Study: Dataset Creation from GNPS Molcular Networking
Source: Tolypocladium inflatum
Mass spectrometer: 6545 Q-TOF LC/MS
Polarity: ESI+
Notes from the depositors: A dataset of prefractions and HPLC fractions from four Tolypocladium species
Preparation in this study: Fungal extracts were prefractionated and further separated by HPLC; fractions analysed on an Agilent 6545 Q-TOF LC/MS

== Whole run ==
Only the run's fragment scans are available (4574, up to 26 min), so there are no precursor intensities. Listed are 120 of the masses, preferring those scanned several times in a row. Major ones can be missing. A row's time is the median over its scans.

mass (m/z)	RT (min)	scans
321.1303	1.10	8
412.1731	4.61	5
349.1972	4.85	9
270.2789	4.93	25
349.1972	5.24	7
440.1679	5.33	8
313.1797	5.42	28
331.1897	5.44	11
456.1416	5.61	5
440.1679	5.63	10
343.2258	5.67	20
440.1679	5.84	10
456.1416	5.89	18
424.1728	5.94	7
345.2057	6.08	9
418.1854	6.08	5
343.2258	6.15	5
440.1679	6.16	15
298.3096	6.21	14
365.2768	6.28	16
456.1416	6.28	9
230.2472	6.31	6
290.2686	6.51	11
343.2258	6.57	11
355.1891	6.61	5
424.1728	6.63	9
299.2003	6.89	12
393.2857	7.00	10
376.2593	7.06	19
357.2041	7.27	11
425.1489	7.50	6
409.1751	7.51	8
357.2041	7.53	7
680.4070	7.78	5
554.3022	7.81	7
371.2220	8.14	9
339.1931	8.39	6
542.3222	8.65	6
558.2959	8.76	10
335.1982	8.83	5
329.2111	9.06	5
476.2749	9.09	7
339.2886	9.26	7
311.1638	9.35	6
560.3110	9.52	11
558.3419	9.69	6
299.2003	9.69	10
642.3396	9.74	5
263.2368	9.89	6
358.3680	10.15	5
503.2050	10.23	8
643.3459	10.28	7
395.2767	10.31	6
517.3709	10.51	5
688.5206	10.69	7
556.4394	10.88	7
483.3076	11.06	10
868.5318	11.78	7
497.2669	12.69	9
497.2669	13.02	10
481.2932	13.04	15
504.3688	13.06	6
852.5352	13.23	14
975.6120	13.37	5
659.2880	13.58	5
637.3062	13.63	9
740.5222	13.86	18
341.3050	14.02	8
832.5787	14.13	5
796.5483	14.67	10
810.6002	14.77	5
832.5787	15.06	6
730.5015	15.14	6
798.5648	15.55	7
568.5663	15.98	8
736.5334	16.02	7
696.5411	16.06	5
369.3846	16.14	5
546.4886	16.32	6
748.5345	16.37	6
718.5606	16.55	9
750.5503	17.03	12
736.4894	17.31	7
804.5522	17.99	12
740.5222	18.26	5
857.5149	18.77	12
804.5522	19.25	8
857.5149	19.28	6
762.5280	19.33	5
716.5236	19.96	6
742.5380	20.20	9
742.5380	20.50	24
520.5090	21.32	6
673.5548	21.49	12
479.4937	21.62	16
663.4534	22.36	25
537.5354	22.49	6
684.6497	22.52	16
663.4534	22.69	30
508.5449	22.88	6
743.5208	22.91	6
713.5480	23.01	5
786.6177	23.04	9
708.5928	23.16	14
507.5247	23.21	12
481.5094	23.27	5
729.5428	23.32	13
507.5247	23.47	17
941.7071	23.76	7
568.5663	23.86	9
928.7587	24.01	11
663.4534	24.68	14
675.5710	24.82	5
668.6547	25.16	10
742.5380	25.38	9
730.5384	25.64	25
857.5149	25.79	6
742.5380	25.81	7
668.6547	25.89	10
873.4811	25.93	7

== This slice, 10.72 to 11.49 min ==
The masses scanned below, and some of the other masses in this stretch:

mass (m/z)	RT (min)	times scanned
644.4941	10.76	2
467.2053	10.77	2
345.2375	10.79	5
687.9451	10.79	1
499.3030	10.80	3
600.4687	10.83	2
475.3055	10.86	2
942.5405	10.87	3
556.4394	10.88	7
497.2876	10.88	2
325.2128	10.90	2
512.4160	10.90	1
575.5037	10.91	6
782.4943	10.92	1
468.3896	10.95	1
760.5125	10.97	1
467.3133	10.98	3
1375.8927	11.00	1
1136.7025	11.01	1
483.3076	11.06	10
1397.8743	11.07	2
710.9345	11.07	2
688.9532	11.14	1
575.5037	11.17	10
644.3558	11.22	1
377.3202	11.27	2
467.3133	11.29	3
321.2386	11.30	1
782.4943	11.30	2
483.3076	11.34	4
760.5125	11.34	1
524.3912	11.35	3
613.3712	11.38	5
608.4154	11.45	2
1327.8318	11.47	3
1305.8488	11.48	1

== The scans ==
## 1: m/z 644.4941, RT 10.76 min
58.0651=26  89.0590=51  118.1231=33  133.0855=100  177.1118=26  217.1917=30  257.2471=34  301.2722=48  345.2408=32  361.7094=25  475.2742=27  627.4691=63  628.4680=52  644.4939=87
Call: Best ion formula, uncertain: C32H70NO11+. Estimated probability 0.87.
Peaks:
  89.0590 C4H9O2+
  133.0855 C6H13O3+
  177.1118 C8H17O4+
  257.2471 C16H33O2+
  627.4691 C32H67O11+
  644.4939 precursor

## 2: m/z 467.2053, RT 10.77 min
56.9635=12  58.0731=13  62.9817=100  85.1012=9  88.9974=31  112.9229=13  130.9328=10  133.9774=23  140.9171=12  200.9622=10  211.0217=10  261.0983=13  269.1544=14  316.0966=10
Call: Small ions: 85.1012 C6H13+. No formula scored well. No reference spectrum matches.

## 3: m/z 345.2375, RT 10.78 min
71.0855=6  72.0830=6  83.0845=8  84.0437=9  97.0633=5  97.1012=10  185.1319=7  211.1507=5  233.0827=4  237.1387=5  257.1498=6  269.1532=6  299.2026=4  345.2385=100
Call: Small ions: 97.1012 C7H13+, 71.0855 C5H11+. No formula scored well. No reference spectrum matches.

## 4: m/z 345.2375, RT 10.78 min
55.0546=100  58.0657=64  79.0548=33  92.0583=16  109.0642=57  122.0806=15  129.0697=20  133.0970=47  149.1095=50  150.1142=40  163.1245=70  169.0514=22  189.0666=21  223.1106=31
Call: Small ions: 133.0970 C5H13N2O2+, 129.0697 C10H9+, 55.0546 C4H7+. No formula scored well. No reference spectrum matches.

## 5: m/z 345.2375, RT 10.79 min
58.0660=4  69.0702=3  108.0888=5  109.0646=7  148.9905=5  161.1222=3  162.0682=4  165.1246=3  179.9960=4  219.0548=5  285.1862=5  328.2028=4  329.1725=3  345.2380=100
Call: Small ions: 109.0646 C7H9O+, 69.0702 C5H9+. No formula scored well. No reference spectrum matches.

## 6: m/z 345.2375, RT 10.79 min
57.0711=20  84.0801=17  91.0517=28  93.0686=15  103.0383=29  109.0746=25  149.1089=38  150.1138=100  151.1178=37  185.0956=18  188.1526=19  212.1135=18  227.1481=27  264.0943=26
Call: No formula scored well. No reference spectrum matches.

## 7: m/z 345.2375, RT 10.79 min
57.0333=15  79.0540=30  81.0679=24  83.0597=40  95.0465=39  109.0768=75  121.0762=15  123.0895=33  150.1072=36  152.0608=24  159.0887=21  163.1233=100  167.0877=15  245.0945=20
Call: Small ions: 163.1233 C10H15N2+, 121.0762 C7H9N2+, 79.0540 C6H7+, 57.0333 C3H5O+. No formula scored well. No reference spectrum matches.

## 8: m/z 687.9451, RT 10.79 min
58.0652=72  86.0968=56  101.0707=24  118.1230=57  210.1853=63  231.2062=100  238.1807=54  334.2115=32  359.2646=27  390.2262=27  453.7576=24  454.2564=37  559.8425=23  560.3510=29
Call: Small ions: 118.1230 C6H16NO+, 101.0707 C4H9N2O+, 86.0968 C5H12N+, 58.0652 C3H8N+. Possible markers: 86.0968 (leucine or isoleucine immonium). No formula scored well. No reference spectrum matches.

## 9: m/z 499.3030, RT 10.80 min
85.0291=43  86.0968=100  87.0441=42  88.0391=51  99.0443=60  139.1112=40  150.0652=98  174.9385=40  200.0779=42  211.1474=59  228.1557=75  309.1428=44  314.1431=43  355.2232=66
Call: Small ions: 99.0443 C5H7O2+, 88.0391 C3H6NO2+, 87.0441 C4H7O2+, 86.0968 C5H12N+. Possible markers: 86.0968 (leucine or isoleucine immonium). No formula scored well. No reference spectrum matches.

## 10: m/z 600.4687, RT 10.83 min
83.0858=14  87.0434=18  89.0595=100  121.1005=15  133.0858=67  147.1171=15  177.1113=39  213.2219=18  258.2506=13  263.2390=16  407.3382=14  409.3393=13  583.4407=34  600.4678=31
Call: [M+NH4]+ of C30H62O10; a weak lead is Polidocanol, CCCCCCCCCCCCOCCOCCOCCOCCOCCOCCOCCOCCOCCO or something close to it. Estimated probability 0.61. Class: Organooxygen compounds.
Peaks:
  83.0858 C6H11+
  87.0434 C4H7O2+
  89.0595 C4H9O2+
  121.1005 C9H13+
  133.0858 C6H13O3+
  147.1171 C11H15+
  177.1113 C8H17O4+
  213.2219 C14H29O+
  583.4407 C30H63O10+
  600.4678 precursor

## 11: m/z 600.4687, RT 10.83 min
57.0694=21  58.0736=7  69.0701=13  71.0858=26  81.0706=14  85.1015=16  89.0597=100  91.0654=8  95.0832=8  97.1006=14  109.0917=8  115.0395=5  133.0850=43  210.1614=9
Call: Likely Polidocanol, CCCCCCCCCCCCOCCOCCOCCOCCOCCOCCOCCOCCOCCO or a close isomer (C30H62O10, [M+NH4]+). Estimated probability 0.84. Class: Organooxygen compounds.
Peaks:
  57.0694 C4H9+
  69.0701 C5H9+
  71.0858 C5H11+
  81.0706 C6H9+
  85.1015 C6H13+
  89.0597 C4H9O2+
  97.1006 C7H13+
  115.0395 C5H7O3+
  133.0850 C6H13O3+

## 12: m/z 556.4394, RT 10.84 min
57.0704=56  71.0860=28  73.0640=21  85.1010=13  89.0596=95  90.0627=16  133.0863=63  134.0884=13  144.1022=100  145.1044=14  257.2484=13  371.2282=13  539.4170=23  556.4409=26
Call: Small ions: 144.1022 C7H14NO2+, 133.0863 C6H13O3+, 89.0596 C4H9O2+, 85.1010 C6H13+, 71.0860 C5H11+. Possible markers: 133.0863 (polyethylene glycol unit), 89.0596 (polyethylene glycol unit). No formula scored well. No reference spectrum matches.

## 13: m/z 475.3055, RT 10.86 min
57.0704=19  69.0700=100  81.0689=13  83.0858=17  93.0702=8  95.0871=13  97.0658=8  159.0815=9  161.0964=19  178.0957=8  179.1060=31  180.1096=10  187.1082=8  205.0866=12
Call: Ion formula C28H43O6+; adduct and structure open. Estimated probability 0.93.
Peaks:
  57.0704 C4H9+
  69.0700 C5H9+
  81.0689 C6H9+
  83.0858 C6H11+
  93.0702 C7H9+
  97.0658 C6H9O+
  159.0815 C11H11O+
  161.0964 C11H13O+
  179.1060 C11H15O2+
  205.0866 C12H13O3+

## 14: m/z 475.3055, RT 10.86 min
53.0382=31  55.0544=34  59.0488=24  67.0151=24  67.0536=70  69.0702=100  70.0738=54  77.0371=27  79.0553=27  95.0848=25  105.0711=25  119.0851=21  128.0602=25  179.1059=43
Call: Best ion formula, uncertain: C28H43O6+. Estimated probability 0.84.
Peaks:
  53.0382 C4H5+
  55.0544 C4H7+
  59.0488 C3H7O+
  67.0536 C5H7+
  69.0702 C5H9+
  79.0553 C6H7+
  95.0848 C7H11+
  119.0851 C9H11+
  179.1059 C11H15O2+

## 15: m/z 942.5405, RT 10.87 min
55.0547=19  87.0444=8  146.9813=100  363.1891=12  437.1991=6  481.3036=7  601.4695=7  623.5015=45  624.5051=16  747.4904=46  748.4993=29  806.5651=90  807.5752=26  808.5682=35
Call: Small ions: 87.0444 C4H7O2+, 55.0547 C4H7+. No formula scored well. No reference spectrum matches.

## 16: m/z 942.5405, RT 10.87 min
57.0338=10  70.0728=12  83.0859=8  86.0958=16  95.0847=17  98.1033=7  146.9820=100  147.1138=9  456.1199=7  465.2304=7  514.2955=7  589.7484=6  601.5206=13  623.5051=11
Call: Small ions: 83.0859 C6H11+, 57.0338 C3H5O+. No formula scored well. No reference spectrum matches.

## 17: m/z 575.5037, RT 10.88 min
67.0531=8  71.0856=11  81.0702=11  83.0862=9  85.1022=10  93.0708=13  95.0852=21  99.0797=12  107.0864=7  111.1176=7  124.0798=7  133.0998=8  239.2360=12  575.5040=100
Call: Ion formula C37H67O4+; adduct and structure open. Estimated probability 0.96.
Peaks:
  71.0856 C5H11+
  81.0702 C6H9+
  83.0862 C6H11+
  85.1022 C6H13+
  93.0708 C7H9+
  95.0852 C7H11+
  99.0797 C6H11O+
  107.0864 C8H11+
  111.1176 C8H15+
  575.5040 precursor

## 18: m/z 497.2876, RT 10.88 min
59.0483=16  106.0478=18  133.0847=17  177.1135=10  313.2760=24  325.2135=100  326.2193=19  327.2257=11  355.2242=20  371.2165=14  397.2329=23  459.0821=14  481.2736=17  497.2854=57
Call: Ion formula C28H42NaO6+; adduct and structure open. This ion alone may not settle the call.

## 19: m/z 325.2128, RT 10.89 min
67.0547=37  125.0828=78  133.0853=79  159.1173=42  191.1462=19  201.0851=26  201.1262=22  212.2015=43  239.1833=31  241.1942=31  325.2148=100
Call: Small ions: 159.1173 C12H15+, 67.0547 C5H7+. No formula scored well. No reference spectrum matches.

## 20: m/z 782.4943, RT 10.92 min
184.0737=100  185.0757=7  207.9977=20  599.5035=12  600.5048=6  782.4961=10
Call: Ion formula C40H74NNaO10P+; adduct and structure open. Estimated probability 0.98. Class: Glycerophospholipids. This ion alone may not settle the call.
Peaks:
  207.9977 C3H8NNaO6P+
  599.5035 C39H67O4+
  782.4961 precursor

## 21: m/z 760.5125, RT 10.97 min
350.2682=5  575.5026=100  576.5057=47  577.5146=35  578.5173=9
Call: Lipid: PS 34:2 (C40H74NO10P, [M+H]+). Only the total of carbons and double bonds is known.
Peaks:
  350.2682 C21H36NO3+
  575.5026 C37H67O4+

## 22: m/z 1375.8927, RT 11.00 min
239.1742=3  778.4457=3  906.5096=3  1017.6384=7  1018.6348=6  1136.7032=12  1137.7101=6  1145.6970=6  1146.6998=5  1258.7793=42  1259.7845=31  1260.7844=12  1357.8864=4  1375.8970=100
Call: [M+H]+ of C67H118N14O16; a weak lead is CC=CCC(C)C(O)C(NC(=O)C1CCCN1C(=O)C(C)(C)NC(=O)CCCCCCCCC)C(=O)NC(C)(C)C(=O)NC(CCC(N)=O)C(=O)NC(CCC(N)=O)C(=O)NC(C)(C)C(=O)NC(C)(C)C(=O)NC(CCC(N)=O)C(=O)NC(CC(C)C)C(=O)NC(CO)CC(C)C or something close to it. Estimated probability 0.50.
Peaks:
  1017.6384 C54H89N4O14+
  1136.7032 C53H94N13O14+
  1146.6998 C57H96N9O15+
  1258.7793 C61H104N13O15+
  1357.8864 C67H117N14O15+
  1375.8970 precursor
Possible structures for C67H118N14O16 [M+H]+ (probability):
  CC=CCC(C)C(O)C(NC(=O)C1CCCN1C(=O)C(C)(C)NC(=O)CCCCCCCCC)C(=O)NC(C)(C)C(=O)NC(CCC(N)=O)C(=O)NC(CCC(N)=O)C(=O)NC(C)(C)C(=O)NC(C)(C)C(=O)NC(CCC(N)=O)C(=O)NC(CC(C)C)C(=O)NC(CO)CC(C)C (0.18)
  none of these (0.82)

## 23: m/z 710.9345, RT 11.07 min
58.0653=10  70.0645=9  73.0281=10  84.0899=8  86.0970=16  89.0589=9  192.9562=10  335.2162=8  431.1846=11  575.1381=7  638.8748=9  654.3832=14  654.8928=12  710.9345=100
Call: Small ions: 73.0281 C3H5O2+, 58.0653 C3H8N+. No formula scored well. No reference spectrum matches.

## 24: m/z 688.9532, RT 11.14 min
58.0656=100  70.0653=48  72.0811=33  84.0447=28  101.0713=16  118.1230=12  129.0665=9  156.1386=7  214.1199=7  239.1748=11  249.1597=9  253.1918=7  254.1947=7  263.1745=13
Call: Small ions: 156.1386 C9H18NO+, 118.1230 C6H16NO+, 101.0713 C4H9N2O+, 84.0447 C4H6NO+, 72.0811 C4H10N+, 70.0653 C4H8N+, 58.0656 C3H8N+. Possible markers: 84.0447 (glutamate or glutamine fragment), 70.0653 (proline immonium). No formula scored well. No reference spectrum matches.

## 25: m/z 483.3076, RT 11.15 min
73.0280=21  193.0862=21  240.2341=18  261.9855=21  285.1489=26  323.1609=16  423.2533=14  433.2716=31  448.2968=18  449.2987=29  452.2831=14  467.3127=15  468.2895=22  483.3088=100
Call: Small ions: 73.0280 C3H5O2+. No formula scored well. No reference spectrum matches.

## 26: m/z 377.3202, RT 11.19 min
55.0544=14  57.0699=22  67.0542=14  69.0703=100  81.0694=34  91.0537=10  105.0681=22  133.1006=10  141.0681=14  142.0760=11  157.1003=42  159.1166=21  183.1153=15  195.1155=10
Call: Ion formula C28H41+; adduct and structure open. A better scan would help confirm this. Estimated probability 0.94.
Peaks:
  55.0544 C4H7+
  57.0699 C4H9+
  67.0542 C5H7+
  69.0703 C5H9+
  81.0694 C6H9+
  91.0537 C7H7+
  133.1006 C10H13+
  159.1166 C12H15+

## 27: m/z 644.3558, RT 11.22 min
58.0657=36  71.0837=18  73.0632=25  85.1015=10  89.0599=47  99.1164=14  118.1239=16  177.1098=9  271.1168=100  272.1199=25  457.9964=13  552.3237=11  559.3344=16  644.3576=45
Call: Small ions: 99.1164 C7H15+, 89.0599 C4H9O2+, 85.1015 C6H13+. Possible markers: 89.0599 (polyethylene glycol unit). No formula scored well. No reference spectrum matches.

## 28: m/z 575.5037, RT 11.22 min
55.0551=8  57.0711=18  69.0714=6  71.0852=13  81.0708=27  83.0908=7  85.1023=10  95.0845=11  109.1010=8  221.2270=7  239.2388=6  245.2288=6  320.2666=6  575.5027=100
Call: Ion formula C37H67O4+; adduct and structure open. Estimated probability 0.97.
Peaks:
  55.0551 C4H7+
  71.0852 C5H11+
  81.0708 C6H9+
  109.1010 C8H13+
  221.2270 C16H29+
  575.5027 precursor

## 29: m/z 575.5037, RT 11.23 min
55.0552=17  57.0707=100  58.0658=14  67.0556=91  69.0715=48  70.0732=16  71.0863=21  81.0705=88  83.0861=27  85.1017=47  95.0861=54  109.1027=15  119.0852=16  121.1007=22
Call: C37H67O4+; most likely C37H68O5 as [M+H-H2O]+. No structure assigned. Estimated probability 0.91. Class: Glycerolipids.
Peaks:
  55.0552 C4H7+
  57.0707 C4H9+
  71.0863 C5H11+
  81.0705 C6H9+
  83.0861 C6H11+
  85.1017 C6H13+
  95.0861 C7H11+
  119.0852 C9H11+
  121.1007 C9H13+

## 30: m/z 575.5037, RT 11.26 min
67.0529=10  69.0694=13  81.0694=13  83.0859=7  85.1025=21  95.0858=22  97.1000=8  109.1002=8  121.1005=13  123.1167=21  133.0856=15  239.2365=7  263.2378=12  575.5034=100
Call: Ion formula C37H67O4+; adduct and structure open. Estimated probability 0.97.
Peaks:
  69.0694 C5H9+
  81.0694 C6H9+
  83.0859 C6H11+
  95.0858 C7H11+
  121.1005 C9H13+
  123.1167 C9H15+
  239.2365 C16H31O+
  263.2378 C18H31O+
  575.5034 precursor

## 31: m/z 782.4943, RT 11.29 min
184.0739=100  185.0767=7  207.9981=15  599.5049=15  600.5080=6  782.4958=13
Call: Ion formula C40H74NNaO10P+; adduct and structure open. This ion alone may not settle the call. Estimated probability 0.98.
Peaks:
  207.9981 C3H8NNaO6P+
  599.5049 C39H67O4+
  782.4958 precursor

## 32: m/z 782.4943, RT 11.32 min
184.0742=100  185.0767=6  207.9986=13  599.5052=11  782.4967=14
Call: Ion formula C40H74NNaO10P+; adduct and structure open. Estimated probability 0.98. Class: Glycerophospholipids. This ion alone may not settle the call.
Peaks:
  207.9986 C3H8NNaO6P+
  599.5052 C39H67O4+
  782.4967 precursor

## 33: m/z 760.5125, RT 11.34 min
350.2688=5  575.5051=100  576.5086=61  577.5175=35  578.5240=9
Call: [M+H]+ of PS 34:2, C40H74NO10P (rule-based lipid annotation).
Peaks:
  350.2688 C21H36NO3+
  575.5051 C37H67O4+

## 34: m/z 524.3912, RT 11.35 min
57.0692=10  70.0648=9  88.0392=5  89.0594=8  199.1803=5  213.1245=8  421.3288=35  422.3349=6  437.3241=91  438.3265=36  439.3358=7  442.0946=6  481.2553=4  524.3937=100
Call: Small ions: 89.0594 C4H9O2+, 70.0648 C4H8N+. No formula scored well. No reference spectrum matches.

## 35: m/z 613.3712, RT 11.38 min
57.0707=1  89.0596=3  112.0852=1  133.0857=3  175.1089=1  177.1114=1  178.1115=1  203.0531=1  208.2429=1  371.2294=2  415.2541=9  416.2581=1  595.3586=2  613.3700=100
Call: Best ion formula, uncertain: C34H54NaO8+. A better scan would help confirm this.

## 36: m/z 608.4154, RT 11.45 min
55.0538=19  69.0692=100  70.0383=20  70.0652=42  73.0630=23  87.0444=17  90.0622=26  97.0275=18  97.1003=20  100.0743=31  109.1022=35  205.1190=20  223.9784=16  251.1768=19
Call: Best ion formula, uncertain: C34H58NO8+. Estimated probability 0.82.
Peaks:
  55.0538 C4H7+
  69.0692 C5H9+
  70.0652 C4H8N+
  87.0444 C4H7O2+
  97.0275 C5H5O2+
  97.1003 C7H13+
  109.1022 C8H13+

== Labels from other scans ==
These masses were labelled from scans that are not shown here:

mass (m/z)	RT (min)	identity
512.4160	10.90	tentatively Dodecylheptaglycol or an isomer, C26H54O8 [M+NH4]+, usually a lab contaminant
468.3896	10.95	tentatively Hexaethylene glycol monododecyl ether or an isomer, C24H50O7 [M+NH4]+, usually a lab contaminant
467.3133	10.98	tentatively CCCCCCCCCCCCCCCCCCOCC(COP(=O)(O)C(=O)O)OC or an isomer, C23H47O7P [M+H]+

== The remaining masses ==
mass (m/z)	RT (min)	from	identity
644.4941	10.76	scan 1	tentatively C32H70NO11+
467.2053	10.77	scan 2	not assigned
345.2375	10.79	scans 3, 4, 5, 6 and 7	not assigned
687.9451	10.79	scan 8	not assigned
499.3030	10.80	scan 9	not assigned
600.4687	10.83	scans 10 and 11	likely Polidocanol or an isomer, C30H62O10 [M+NH4]+, usually a lab contaminant
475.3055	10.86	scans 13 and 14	C28H43O6+
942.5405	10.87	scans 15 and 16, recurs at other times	not assigned (perhaps background, or a peak's tail)
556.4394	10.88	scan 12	not assigned
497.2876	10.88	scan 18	probably C28H42NaO6+
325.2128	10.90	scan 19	not assigned
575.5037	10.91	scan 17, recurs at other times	C37H67O4+ (perhaps background, or a peak's tail)
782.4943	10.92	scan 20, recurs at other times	probably C40H74NNaO10P+ (perhaps background, or a peak's tail)
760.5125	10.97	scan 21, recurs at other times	PS 34:2, C40H74NO10P [M+H]+ (perhaps background, or a peak's tail)
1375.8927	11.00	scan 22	tentatively CC=CCC(C)C(O)C(NC(=O)C1CCCN1C(=O)C(C)(C)NC(=O)CCCCCCCCC)C(=O)NC(C)(C)C(=O)NC(CCC(N)=O)C(=O)NC(CCC(N)=O)C(=O)NC(C)(C)C(=O)NC(C)(C)C(=O)NC(CCC(N)=O)C(=O)NC(CC(C)C)C(=O)NC(CO)CC(C)C or an isomer, C67H118N14O16 [M+H]+
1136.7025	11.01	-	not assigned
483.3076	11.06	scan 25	not assigned
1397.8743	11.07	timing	probably [M+Na]+ of the molecule that gives 1375.8927 (C67H118N14O16)
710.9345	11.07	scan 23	not assigned
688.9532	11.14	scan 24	not assigned
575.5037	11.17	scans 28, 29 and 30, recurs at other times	probably C37H68O5 [M+H-H2O]+ (perhaps background, or a peak's tail)
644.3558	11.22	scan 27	not assigned
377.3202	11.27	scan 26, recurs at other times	probably C28H41+ (perhaps background, or a peak's tail)
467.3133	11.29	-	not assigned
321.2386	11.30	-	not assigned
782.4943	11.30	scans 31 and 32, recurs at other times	probably C40H74NNaO10P+ (perhaps background, or a peak's tail)
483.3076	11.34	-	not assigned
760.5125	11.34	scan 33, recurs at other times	PS 34:2, C40H74NO10P [M+H]+ (perhaps background, or a peak's tail)
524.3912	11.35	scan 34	not assigned
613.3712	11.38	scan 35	tentatively C34H54NaO8+
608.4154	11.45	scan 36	tentatively C34H58NO8+
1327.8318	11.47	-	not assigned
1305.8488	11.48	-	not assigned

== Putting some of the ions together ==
- At 11.00 min, 2 masses probably come from one molecule, tentatively CC=CCC(C)C(O)C(NC(=O)C1CCCN1C(=O)C(C)(C)NC(=O)CCCCCCCCC)C(=O)NC(C)(C)C(=O)NC(CCC(N)=O)C(=O)NC(CCC(N)=O)C(=O)NC(C)(C)C(=O)NC(C)(C)C(=O)NC(CCC(N)=O)C(=O)NC(CC(C)C)C(=O)NC(CO)CC(C)C or an isomer (C67H118N14O16): 1375.8927 [M+H]+ and 1397.8743 [M+Na]+.